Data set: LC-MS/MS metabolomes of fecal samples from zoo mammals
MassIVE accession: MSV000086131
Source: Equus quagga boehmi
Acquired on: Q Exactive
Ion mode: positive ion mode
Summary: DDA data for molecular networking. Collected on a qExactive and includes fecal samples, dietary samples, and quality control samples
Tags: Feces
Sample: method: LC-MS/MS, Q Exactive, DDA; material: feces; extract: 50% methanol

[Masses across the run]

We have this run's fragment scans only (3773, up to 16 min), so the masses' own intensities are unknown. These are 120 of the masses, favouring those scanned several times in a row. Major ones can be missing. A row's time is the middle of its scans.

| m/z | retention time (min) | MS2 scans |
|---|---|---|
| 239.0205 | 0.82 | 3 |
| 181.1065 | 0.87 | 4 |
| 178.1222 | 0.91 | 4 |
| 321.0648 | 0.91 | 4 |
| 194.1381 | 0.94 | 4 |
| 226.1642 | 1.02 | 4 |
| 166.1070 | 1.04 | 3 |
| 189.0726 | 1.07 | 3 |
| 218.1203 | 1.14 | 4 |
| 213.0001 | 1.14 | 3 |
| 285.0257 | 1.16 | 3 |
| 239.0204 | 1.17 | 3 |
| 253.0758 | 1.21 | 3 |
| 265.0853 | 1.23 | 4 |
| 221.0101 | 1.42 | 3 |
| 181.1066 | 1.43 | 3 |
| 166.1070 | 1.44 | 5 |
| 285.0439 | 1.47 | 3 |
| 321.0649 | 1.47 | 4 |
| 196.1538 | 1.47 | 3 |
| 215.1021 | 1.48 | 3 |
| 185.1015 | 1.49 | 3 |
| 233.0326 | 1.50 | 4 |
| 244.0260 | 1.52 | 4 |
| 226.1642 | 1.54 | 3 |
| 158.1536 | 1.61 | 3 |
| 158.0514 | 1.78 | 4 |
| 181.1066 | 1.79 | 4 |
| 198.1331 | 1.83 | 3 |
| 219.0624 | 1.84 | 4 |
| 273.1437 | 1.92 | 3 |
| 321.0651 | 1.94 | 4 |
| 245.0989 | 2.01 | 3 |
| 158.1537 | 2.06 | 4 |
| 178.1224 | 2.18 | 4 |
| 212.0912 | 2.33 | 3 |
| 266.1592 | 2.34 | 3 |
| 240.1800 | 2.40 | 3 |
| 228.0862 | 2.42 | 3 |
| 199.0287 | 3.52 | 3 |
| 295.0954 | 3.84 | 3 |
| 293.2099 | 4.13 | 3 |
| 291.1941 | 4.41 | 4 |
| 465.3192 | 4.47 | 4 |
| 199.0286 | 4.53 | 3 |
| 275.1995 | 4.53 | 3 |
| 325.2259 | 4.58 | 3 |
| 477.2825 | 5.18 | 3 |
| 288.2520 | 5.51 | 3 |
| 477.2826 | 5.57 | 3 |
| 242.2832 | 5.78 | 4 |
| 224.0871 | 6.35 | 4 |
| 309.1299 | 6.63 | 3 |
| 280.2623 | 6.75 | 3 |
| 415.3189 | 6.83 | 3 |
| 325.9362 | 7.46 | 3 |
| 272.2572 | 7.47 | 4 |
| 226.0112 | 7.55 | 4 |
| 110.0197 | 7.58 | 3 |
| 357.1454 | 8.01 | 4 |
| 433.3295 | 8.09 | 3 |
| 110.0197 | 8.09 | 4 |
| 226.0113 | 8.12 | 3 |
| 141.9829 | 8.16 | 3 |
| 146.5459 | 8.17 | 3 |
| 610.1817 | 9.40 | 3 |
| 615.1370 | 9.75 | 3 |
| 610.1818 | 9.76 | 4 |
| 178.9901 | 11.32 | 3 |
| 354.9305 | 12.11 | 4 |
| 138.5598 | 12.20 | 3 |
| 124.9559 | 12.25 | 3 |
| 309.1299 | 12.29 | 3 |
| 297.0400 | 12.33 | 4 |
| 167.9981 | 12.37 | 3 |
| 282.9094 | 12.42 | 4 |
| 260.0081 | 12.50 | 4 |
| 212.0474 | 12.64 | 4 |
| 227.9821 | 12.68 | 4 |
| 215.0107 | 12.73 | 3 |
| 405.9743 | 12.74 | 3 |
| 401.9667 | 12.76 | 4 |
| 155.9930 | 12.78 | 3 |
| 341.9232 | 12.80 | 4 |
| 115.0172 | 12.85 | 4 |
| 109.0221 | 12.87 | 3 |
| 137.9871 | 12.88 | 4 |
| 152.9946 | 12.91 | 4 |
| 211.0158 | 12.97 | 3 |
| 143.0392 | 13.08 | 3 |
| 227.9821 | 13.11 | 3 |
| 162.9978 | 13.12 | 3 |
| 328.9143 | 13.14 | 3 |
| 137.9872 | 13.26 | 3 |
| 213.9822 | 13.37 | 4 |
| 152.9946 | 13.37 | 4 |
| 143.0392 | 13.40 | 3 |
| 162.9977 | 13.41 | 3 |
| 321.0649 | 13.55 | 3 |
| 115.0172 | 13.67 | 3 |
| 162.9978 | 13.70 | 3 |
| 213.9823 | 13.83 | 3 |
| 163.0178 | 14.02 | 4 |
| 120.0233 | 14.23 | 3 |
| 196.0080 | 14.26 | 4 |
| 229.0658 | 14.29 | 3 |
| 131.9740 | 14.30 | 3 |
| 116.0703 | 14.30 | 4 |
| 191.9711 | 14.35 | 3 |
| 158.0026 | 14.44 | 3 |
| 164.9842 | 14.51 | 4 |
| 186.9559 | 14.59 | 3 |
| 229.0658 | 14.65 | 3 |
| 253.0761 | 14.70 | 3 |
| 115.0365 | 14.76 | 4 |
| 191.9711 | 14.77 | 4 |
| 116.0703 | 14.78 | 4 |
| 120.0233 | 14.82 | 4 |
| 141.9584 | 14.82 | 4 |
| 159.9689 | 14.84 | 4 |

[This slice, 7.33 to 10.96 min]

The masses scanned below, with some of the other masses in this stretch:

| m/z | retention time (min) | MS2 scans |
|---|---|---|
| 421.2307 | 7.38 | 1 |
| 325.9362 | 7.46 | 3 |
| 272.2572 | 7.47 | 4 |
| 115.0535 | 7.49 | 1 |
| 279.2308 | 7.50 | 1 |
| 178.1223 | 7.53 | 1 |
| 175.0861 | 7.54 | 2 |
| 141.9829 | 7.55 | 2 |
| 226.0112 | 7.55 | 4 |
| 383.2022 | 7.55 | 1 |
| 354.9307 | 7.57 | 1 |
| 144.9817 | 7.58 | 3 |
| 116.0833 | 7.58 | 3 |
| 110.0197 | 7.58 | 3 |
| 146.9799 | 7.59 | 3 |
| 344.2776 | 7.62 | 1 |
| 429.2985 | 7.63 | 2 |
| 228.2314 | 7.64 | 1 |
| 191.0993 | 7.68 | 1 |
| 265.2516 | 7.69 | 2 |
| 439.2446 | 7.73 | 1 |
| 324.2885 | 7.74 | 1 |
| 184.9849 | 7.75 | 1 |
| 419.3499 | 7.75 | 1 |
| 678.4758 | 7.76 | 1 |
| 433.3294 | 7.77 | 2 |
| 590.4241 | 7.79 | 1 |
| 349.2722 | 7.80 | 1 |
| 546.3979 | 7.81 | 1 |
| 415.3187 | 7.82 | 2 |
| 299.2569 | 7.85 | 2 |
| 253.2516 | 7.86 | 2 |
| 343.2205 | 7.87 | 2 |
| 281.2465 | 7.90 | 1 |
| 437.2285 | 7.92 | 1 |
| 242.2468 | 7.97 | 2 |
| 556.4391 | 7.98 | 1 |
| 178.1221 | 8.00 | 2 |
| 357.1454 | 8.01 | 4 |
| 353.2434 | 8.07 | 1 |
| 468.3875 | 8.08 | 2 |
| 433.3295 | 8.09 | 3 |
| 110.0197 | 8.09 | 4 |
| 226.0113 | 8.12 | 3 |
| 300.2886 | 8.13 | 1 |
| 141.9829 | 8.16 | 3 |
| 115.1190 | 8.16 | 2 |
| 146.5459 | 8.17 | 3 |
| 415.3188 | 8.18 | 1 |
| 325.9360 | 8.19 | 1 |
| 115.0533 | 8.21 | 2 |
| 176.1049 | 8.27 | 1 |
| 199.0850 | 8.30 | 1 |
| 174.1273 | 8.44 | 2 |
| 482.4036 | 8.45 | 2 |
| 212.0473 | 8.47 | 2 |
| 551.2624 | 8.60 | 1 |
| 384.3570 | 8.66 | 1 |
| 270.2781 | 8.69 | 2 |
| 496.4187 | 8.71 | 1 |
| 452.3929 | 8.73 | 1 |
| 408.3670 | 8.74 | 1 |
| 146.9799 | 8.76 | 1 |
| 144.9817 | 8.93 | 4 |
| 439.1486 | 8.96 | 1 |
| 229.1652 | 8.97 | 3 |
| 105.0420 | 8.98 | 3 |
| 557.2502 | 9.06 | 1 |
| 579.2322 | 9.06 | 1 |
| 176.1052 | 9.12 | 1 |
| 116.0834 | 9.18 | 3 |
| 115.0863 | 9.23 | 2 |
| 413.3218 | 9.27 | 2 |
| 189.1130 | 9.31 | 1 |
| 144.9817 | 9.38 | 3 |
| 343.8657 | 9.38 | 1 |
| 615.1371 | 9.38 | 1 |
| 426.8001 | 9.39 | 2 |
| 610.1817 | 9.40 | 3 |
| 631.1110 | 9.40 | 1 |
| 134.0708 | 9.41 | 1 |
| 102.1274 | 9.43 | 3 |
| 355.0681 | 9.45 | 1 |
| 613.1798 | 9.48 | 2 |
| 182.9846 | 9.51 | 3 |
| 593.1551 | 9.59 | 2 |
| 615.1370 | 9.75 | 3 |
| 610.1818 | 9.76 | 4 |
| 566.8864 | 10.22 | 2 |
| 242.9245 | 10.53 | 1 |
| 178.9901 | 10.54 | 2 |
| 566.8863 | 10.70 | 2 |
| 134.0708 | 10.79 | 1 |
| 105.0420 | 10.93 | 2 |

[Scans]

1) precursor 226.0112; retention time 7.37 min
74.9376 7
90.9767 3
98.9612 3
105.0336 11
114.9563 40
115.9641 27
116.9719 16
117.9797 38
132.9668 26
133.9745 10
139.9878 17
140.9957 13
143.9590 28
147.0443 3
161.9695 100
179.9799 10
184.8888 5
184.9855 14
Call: Likely inorganic or metal-containing ion.

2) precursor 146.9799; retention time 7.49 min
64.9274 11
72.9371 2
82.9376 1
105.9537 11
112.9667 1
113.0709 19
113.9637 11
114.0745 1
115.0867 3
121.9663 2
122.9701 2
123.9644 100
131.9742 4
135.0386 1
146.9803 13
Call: Likely inorganic or metal-containing ion.

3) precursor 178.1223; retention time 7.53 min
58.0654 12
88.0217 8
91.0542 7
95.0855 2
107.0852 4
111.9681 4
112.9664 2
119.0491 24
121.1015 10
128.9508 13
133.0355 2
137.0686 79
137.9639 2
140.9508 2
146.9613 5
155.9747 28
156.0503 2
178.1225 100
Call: Best ion formula, uncertain: C11H16NO+.

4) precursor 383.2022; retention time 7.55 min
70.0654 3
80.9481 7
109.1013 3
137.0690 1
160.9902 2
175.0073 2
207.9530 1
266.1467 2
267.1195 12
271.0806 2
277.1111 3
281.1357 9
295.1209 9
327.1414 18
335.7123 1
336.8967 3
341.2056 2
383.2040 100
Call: Mass differences fit C4H8 to 327.1414. Small ions: 109.1013 C8H13+, 70.0654 C4H8N+. No formula scored well. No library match.

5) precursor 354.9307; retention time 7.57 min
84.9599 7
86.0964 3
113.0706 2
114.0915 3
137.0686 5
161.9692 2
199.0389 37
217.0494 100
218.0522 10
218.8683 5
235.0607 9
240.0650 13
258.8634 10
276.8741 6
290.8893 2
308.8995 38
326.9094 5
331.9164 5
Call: Likely inorganic or metal-containing ion. A better scan would help confirm this.

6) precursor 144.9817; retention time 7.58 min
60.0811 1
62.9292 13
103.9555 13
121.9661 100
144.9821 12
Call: Likely inorganic or metal-containing ion.

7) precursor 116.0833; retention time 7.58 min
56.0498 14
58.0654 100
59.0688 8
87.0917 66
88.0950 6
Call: Small ions: 58.0654 C3H8N+, 56.0498 C3H6N+. No formula scored well. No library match.

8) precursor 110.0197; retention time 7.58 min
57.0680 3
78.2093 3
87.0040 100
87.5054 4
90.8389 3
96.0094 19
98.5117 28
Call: Likely inorganic or metal-containing ion. A better scan would help confirm this.

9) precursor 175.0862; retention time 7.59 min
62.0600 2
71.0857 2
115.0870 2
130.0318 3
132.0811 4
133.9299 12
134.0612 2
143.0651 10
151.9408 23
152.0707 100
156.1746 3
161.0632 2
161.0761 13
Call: Best ion formula, uncertain: C10H11N2O+. The call may need more than this one scan.

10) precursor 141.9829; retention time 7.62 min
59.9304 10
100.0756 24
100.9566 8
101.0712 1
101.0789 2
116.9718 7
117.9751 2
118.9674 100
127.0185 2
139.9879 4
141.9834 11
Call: Likely inorganic or metal-containing ion.

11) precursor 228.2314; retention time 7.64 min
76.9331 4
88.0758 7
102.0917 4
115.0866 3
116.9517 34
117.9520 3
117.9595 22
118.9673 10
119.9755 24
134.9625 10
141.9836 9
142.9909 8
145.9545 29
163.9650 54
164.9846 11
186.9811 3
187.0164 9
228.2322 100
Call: Likely inorganic or metal-containing ion.

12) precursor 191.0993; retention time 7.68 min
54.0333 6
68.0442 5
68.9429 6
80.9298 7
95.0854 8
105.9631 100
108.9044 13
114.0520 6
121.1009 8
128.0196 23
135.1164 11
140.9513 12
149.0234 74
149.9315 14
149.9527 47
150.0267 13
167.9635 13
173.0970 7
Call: No formula scored well. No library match.

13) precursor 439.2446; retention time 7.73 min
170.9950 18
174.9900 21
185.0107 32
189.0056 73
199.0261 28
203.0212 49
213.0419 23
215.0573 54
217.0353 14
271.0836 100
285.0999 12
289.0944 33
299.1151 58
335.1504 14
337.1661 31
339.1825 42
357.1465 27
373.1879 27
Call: Best ion formula, uncertain: C25H36NaO5+. This ion alone may not settle the call. Much of the strong signal is not assigned to this ion.

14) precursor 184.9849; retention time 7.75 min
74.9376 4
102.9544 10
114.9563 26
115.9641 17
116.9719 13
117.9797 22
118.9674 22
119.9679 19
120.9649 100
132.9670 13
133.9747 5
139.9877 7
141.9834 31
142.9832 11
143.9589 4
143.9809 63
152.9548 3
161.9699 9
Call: Likely inorganic or metal-containing ion.

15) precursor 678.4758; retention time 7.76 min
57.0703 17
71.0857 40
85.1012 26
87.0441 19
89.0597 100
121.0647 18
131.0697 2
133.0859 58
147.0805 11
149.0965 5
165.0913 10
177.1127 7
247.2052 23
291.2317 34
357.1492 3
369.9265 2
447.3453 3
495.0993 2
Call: Likely formula C35H64O11 ([M+NH4]+, ion C35H68NO11+). Likely class: Phenol ethers.
Ranked candidates for C35H64O11 [M+NH4]+: CCCCCCCCCc1ccc(OCCOCCOCCOCCOCCOCCOCCOCCOCCOCCO)cc1, p=29% | CCCCCCC(C)(C)c1ccc(OCCOCCOCCOCCOCCOCCOCCOCCOCCOCCO)cc1, p=14% | CC(C)C(C)CC(C)(C)c1ccc(OCCOCCOCCOCCOCCOCCOCCOCCOCCOCCO)cc1, p=6% | CC(C)CCCCCCc1ccc(OCCOCCOCCOCCOCCOCCOCCOCCOCCOCCO)cc1, p=3% | other, p=48%
Annotated peaks: 291.2317: C19H31O2+ | 247.2052: C17H27O+ | 177.1127: C8H17O4+ | 165.0913: C10H13O2+ | 149.0965: C10H13O+ | 147.0805: C10H11O+ | 133.0859: C6H13O3+ | 121.0647: C8H9O+ | 89.0597: C4H9O2+ | 87.0441: C4H7O2+ | 85.1012: C6H13+ | 71.0857: C5H11+ | 57.0703: C4H9+

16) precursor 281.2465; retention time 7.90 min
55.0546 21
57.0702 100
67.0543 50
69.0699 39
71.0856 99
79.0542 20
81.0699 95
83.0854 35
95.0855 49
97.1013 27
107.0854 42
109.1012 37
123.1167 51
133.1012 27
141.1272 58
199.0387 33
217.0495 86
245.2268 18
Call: Composition C18H33O2+; not identified further. Likely class: Fatty Acyls.
Annotated peaks: 245.2268: C18H29+ (2 H2O lost) | 141.1272: C9H17O+ | 133.1012: C10H13+ | 123.1167: C9H15+ | 109.1012: C8H13+ | 107.0854: C8H11+ | 97.1013: C7H13+ | 95.0855: C7H11+ | 83.0854: C6H11+ | 81.0699: C6H9+ | 79.0542: C6H7+ | 71.0856: C5H11+ | 69.0699: C5H9+ | 67.0543: C5H7+ | 57.0702: C4H9+ | 55.0546: C4H7+

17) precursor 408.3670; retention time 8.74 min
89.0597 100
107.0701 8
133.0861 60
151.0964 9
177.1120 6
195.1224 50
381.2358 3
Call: [M+NH4]+ of C22H46O5; a weak lead is 2-[2-[2-(2-tetradecoxyethoxy)ethoxy]ethoxy]ethanol, CCCCCCCCCCCCCCOCCOCCOCCOCCO or something close to it. Likely class: Organooxygen compounds.
Annotated peaks: 195.1224: C8H19O5+ | 151.0964: C6H15O4+ | 107.0701: C4H11O3+

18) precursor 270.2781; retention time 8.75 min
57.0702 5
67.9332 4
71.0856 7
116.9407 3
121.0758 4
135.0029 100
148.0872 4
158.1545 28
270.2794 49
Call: Likely formula C17H35NO ([M+H]+, ion C17H36NO+). Much of the strong signal is not assigned to this ion.

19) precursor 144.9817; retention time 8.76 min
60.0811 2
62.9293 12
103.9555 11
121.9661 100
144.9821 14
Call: Likely inorganic or metal-containing ion.

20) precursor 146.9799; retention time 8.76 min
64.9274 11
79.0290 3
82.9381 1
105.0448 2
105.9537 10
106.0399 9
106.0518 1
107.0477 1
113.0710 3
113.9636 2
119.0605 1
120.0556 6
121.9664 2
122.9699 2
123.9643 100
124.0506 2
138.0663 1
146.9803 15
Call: Reads as magnesium adduct ion (MgC2H4N2O2Cl+).

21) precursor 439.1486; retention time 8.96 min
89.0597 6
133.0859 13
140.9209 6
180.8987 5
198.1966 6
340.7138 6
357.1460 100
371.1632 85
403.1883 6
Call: Small ions: 133.0859 C6H13O3+, 89.0597 C4H9O2+. Tentative formulas, best first: C26H24NaO5+, score 0.31; C21H28O8P+, score 0.14. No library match.

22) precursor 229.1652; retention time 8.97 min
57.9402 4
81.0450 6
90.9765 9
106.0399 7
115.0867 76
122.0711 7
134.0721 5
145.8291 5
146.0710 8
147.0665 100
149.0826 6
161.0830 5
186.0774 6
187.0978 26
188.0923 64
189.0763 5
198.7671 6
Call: Composition C10H21N4O2+; not identified further. A better scan would help confirm this. Much of the strong signal is not assigned to this ion.

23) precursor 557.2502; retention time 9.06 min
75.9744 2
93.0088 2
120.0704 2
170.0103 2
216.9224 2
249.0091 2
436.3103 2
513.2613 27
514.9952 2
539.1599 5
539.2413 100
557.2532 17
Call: Mass differences fit H2O to 539.2413, CO2 to 513.2613. No formula scored well. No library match.

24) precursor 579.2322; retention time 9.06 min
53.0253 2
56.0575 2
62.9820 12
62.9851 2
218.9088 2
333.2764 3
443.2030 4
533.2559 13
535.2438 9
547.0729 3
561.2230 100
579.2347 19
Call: Mass differences fit H2O to 561.2230. Tentative formulas, best first: C31H35N2O9+, score 0.48. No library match.

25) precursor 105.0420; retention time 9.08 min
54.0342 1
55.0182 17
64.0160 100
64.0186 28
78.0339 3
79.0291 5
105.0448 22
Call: Best ion formula, uncertain: C4H6N2Na+. A better scan would help confirm this.
Annotated peaks: 64.0186: C4H2N+ | 64.0160: C2H3NNa+ (C2H3N lost)

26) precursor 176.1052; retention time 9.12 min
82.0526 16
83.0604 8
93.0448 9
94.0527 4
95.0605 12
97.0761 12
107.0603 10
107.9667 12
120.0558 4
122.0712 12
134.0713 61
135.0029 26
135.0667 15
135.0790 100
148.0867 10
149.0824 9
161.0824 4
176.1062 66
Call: Small ions: 149.0824 C7H9N4+, 148.0867 C8H10N3+, 135.0667 C6H7N4+, 134.0713 C7H8N3+, 122.0712 C6H8N3+, 107.0603 C6H7N2+, 97.0761 C5H9N2+. No formula scored well. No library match.

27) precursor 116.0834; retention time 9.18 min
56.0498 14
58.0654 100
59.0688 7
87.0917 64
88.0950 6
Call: Small ions: 58.0654 C3H8N+, 56.0498 C3H6N+. No formula scored well. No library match.

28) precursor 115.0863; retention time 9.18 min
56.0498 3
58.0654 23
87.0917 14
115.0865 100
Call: [M+H]+ of C5H10N2O; best candidate, uncertain: 1,3-Dimethyl-2-imidazolidinone, CN1CCN(C)C1=O.
Ranked candidates for C5H10N2O [M+H]+: 1,3-Dimethyl-2-imidazolidinone, CN1CCN(C)C1=O, p=68% | 1-methylpiperazin-2-one, CN1CCNCC1=O, p=7% | other, p=25%
Annotated peaks: 115.0865: C5H11N2O+ (precursor) | 87.0917: C4H11N2+ (CO lost) | 58.0654: C3H8N+ (C2H3NO lost) | 56.0498: C3H6N+ (C2H5NO lost)

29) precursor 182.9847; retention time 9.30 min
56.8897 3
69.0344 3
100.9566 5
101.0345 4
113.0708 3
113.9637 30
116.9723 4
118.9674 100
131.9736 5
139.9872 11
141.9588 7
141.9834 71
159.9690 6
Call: Likely inorganic or metal-containing ion.

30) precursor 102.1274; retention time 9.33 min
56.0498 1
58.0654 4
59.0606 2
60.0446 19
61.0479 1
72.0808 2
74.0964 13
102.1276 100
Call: Composition C6H16N+; not identified further.

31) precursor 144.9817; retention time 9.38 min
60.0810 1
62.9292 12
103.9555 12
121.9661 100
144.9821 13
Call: Likely inorganic or metal-containing ion.

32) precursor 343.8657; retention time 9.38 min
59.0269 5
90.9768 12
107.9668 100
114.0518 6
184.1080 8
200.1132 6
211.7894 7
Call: Likely inorganic or metal-containing ion.

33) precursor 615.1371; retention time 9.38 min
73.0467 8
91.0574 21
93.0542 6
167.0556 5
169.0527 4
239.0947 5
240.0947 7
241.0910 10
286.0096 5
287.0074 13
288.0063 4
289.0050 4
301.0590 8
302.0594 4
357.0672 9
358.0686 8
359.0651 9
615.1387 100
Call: Small ions: 93.0542 C3H9O3+. No formula scored well. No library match.

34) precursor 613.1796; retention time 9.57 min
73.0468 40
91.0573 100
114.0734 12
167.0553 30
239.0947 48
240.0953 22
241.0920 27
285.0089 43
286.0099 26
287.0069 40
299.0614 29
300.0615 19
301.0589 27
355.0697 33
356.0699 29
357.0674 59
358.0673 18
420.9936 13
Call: No formula scored well. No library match.

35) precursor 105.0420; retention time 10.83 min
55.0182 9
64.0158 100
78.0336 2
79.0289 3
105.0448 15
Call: Composition C4H6N2Na+; not identified further.
Annotated peaks: 64.0158: C2H3NNa+ (C2H3N lost)

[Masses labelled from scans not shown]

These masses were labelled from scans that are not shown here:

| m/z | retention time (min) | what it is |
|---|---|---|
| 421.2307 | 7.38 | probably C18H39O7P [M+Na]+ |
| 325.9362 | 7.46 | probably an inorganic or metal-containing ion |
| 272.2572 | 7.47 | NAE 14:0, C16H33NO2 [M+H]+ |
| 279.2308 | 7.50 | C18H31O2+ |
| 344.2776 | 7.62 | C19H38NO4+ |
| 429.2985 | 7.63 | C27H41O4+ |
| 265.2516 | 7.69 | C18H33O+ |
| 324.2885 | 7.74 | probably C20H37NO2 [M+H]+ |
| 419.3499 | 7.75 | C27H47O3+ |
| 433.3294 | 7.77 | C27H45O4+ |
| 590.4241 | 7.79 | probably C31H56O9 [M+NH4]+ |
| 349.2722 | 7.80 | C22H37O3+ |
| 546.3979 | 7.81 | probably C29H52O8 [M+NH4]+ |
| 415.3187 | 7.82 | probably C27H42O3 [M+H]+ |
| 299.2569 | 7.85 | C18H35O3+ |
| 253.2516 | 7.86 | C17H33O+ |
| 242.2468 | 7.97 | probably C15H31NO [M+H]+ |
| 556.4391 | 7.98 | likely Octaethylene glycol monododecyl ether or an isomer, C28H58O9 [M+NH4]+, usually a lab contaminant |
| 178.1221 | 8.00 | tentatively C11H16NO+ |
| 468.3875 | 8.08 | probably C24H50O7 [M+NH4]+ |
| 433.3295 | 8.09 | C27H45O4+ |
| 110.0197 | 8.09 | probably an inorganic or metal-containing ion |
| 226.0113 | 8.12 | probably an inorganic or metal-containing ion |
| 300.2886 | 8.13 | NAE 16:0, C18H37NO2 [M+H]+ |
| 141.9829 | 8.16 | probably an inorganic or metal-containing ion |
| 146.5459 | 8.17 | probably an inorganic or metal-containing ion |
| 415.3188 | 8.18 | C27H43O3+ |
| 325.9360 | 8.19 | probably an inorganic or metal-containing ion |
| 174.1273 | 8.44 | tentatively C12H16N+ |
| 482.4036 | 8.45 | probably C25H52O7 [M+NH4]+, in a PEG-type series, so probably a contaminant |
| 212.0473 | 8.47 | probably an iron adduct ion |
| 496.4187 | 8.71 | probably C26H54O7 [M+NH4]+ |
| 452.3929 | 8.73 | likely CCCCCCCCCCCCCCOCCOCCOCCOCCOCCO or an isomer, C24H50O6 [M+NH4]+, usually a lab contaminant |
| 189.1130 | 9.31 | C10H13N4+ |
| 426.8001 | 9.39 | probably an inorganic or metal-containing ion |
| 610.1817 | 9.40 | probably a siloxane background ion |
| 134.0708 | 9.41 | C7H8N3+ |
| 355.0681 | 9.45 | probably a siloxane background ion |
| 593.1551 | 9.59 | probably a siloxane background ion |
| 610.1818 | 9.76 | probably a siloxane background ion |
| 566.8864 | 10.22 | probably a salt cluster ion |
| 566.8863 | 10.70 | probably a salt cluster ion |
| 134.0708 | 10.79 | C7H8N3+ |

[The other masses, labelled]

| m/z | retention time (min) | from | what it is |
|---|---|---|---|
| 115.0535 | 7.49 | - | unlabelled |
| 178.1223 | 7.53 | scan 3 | tentatively C11H16NO+ |
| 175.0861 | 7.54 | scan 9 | tentatively C10H11N2O+ |
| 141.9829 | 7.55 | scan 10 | probably an inorganic or metal-containing ion |
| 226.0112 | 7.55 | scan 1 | probably an inorganic or metal-containing ion |
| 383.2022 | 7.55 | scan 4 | unlabelled |
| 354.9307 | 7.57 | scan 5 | probably an inorganic or metal-containing ion |
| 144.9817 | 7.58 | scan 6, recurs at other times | probably an inorganic or metal-containing ion (perhaps background, or a peak's tail) |
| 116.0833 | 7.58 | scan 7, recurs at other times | unlabelled (perhaps background, or a peak's tail) |
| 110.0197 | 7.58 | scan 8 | probably an inorganic or metal-containing ion |
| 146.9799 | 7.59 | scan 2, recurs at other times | probably an inorganic or metal-containing ion (perhaps background, or a peak's tail) |
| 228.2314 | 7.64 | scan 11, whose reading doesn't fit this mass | unlabelled |
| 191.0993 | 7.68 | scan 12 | unlabelled |
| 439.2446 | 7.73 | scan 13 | tentatively C25H36NaO5+ (the spectrum may be mixed) |
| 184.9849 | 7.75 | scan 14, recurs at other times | probably an inorganic or metal-containing ion (perhaps background, or a peak's tail) |
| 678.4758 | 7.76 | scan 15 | probably C35H64O11 [M+NH4]+ |
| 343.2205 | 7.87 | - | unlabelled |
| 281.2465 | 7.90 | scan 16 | C18H33O2+ |
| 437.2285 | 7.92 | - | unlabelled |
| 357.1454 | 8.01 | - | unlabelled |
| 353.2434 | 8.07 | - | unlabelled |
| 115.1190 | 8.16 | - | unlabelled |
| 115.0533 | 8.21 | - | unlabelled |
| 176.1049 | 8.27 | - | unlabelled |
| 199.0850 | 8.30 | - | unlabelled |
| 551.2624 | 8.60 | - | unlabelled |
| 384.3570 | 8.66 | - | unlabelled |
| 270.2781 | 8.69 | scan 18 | probably C17H35NO [M+H]+ (the spectrum may be mixed) |
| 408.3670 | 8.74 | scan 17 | tentatively 2-[2-[2-(2-tetradecoxyethoxy)ethoxy]ethoxy]ethanol or an isomer, C22H46O5 [M+NH4]+, usually a lab contaminant |
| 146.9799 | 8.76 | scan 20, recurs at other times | probably a magnesium adduct ion (perhaps background, or a peak's tail) |
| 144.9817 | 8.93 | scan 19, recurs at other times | probably an inorganic or metal-containing ion (perhaps background, or a peak's tail) |
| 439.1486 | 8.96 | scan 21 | unlabelled |
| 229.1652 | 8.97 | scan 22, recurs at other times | probably C10H21N4O2+ (the spectrum may be mixed) (perhaps background, or a peak's tail) |
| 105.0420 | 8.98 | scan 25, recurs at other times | tentatively C4H6N2Na+ (perhaps background, or a peak's tail) |
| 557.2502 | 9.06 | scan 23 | unlabelled |
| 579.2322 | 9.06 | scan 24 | unlabelled |
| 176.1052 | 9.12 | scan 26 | unlabelled |
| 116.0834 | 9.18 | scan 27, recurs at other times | unlabelled (perhaps background, or a peak's tail) |
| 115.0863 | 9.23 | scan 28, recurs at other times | tentatively 1,3-Dimethyl-2-imidazolidinone, C5H10N2O [M+H]+ (perhaps background, or a peak's tail) |
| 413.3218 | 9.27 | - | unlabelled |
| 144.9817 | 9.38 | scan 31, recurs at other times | probably an inorganic or metal-containing ion (perhaps background, or a peak's tail) |
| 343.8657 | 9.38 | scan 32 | probably an inorganic or metal-containing ion |
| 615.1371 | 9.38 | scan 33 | unlabelled |
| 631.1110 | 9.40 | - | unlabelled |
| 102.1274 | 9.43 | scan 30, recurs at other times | probably C6H16N+ (perhaps background, or a peak's tail) |
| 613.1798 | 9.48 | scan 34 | unlabelled |
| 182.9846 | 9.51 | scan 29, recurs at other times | probably an inorganic or metal-containing ion (perhaps background, or a peak's tail) |
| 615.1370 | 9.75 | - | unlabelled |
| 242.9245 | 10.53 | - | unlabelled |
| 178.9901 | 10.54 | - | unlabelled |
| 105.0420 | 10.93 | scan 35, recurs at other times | C4H6N2Na+ (perhaps background, or a peak's tail) |